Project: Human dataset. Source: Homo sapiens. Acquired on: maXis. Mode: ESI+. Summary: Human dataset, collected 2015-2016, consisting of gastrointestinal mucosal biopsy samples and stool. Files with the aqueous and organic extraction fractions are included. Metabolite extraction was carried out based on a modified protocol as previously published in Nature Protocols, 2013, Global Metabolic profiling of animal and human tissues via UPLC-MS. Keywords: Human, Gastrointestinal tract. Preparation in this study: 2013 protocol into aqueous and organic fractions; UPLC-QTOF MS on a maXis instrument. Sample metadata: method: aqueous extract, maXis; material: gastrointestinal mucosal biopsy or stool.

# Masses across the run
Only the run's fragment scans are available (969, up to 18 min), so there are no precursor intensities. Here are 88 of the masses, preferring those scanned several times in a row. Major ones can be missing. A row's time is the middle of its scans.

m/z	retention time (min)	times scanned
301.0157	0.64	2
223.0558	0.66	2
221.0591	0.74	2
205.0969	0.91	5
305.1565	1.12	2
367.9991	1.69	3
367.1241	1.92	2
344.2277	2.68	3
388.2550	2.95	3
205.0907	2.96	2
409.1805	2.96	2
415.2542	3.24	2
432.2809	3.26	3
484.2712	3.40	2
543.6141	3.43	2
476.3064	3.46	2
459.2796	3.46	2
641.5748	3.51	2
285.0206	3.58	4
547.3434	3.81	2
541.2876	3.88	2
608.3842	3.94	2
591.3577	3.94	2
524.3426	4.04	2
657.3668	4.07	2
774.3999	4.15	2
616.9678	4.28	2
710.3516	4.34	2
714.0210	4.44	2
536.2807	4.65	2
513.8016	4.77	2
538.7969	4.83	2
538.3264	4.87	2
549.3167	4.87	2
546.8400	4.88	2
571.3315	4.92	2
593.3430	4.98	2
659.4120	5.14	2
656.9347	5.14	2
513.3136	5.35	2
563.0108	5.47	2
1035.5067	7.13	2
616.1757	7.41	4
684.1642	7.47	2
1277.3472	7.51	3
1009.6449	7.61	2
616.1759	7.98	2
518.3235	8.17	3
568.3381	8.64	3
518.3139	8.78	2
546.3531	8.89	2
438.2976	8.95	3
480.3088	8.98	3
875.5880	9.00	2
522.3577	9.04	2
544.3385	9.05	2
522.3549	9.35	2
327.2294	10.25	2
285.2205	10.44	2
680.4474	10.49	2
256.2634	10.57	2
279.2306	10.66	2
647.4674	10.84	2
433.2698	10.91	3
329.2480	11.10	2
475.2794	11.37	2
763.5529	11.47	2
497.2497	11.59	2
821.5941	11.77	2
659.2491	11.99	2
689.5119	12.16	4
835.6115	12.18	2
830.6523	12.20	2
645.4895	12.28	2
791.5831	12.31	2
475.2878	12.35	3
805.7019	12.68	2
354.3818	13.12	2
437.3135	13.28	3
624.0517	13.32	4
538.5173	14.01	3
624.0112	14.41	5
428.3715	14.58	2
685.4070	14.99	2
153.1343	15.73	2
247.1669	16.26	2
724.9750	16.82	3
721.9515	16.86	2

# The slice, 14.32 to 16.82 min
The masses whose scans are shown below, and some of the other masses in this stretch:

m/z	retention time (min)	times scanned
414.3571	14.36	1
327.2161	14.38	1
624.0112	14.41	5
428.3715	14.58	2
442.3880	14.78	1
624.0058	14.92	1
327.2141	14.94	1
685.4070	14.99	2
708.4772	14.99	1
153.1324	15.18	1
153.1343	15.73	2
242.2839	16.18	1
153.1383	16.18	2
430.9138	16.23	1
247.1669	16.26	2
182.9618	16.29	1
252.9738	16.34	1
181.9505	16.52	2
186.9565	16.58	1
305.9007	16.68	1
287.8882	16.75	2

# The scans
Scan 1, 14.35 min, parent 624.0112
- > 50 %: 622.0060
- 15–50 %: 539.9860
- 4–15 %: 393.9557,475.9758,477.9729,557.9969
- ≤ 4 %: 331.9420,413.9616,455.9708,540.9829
Likely inorganic or metal-containing ion. Estimated probability 0.80.

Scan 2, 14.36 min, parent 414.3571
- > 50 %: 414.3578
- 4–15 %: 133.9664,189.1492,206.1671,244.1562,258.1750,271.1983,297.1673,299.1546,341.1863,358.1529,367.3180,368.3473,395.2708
Best ion formula, uncertain: C24H48NO4+.

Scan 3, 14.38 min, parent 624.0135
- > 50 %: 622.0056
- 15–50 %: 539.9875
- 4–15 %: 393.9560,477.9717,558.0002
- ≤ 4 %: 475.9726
Likely inorganic or metal-containing ion. Estimated probability 0.80.

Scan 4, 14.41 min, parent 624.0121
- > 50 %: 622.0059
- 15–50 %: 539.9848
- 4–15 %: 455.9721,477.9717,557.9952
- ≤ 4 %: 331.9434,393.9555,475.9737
Likely inorganic or metal-containing ion. Estimated probability 0.80.

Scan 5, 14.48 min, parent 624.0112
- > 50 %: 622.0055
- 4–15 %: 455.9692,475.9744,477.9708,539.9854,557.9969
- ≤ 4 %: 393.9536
Likely inorganic or metal-containing ion. Estimated probability 0.80.

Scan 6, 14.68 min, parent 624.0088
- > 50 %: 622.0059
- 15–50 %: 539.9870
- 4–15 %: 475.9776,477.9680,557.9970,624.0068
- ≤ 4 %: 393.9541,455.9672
Likely inorganic or metal-containing ion. Estimated probability 0.80.

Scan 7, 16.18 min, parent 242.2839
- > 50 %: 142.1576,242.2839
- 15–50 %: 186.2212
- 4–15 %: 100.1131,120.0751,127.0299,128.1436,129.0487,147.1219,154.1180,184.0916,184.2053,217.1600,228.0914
The ion is C16H36N+. Estimated probability 1.00. Class: Organonitrogen compounds.
Fragment ions:
100.1131 C6H14N+
128.1436 C8H18N+
142.1576 C9H20N+
184.2053 C12H26N+ (loss of C4H10)
186.2212 C12H28N+ (loss of C4H8)
242.2839 precursor

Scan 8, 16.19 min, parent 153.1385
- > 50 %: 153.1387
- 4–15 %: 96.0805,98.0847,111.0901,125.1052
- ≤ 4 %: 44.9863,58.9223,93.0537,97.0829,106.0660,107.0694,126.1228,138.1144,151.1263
The ion is C9H17N2+.

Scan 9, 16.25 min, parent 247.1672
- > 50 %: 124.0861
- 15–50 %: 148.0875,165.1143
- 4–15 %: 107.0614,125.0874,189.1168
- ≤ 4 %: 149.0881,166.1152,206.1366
Best ion formula, uncertain: C12H19N6+. Estimated probability 0.74.
Fragment ions:
107.0614 C6H7N2+
124.0861 C6H10N3+
148.0875 C8H10N3+ (loss of C4H9N3)
165.1143 C8H13N4+ (loss of C4H6N2)

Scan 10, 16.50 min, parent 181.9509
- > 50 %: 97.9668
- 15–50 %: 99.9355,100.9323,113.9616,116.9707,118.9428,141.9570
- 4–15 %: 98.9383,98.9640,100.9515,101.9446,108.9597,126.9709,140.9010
Likely inorganic or metal-containing ion. This scan alone may not settle the call. Estimated probability 0.78.

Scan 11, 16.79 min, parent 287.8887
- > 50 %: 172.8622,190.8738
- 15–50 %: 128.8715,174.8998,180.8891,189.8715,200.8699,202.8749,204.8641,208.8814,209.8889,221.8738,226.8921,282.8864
Best ion formula, uncertain: C4H5Cl2KNO5S+.

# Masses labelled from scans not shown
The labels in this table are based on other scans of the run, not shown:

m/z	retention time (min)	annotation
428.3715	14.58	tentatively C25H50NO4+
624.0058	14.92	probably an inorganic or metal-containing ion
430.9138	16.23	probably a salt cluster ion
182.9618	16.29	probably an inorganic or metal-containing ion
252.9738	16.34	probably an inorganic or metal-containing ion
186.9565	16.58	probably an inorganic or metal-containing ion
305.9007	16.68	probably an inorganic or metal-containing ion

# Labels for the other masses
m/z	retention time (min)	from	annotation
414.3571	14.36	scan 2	tentatively C24H48NO4+
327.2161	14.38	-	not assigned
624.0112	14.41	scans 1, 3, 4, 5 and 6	probably an inorganic or metal-containing ion
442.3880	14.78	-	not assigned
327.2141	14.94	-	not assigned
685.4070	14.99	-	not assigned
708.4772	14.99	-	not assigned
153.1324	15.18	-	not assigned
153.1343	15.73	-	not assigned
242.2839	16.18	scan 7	C16H36N+
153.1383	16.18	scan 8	probably C9H17N2+
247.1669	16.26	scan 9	tentatively C12H19N6+
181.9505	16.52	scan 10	probably an inorganic or metal-containing ion
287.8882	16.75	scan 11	tentatively C4H5Cl2KNO5S+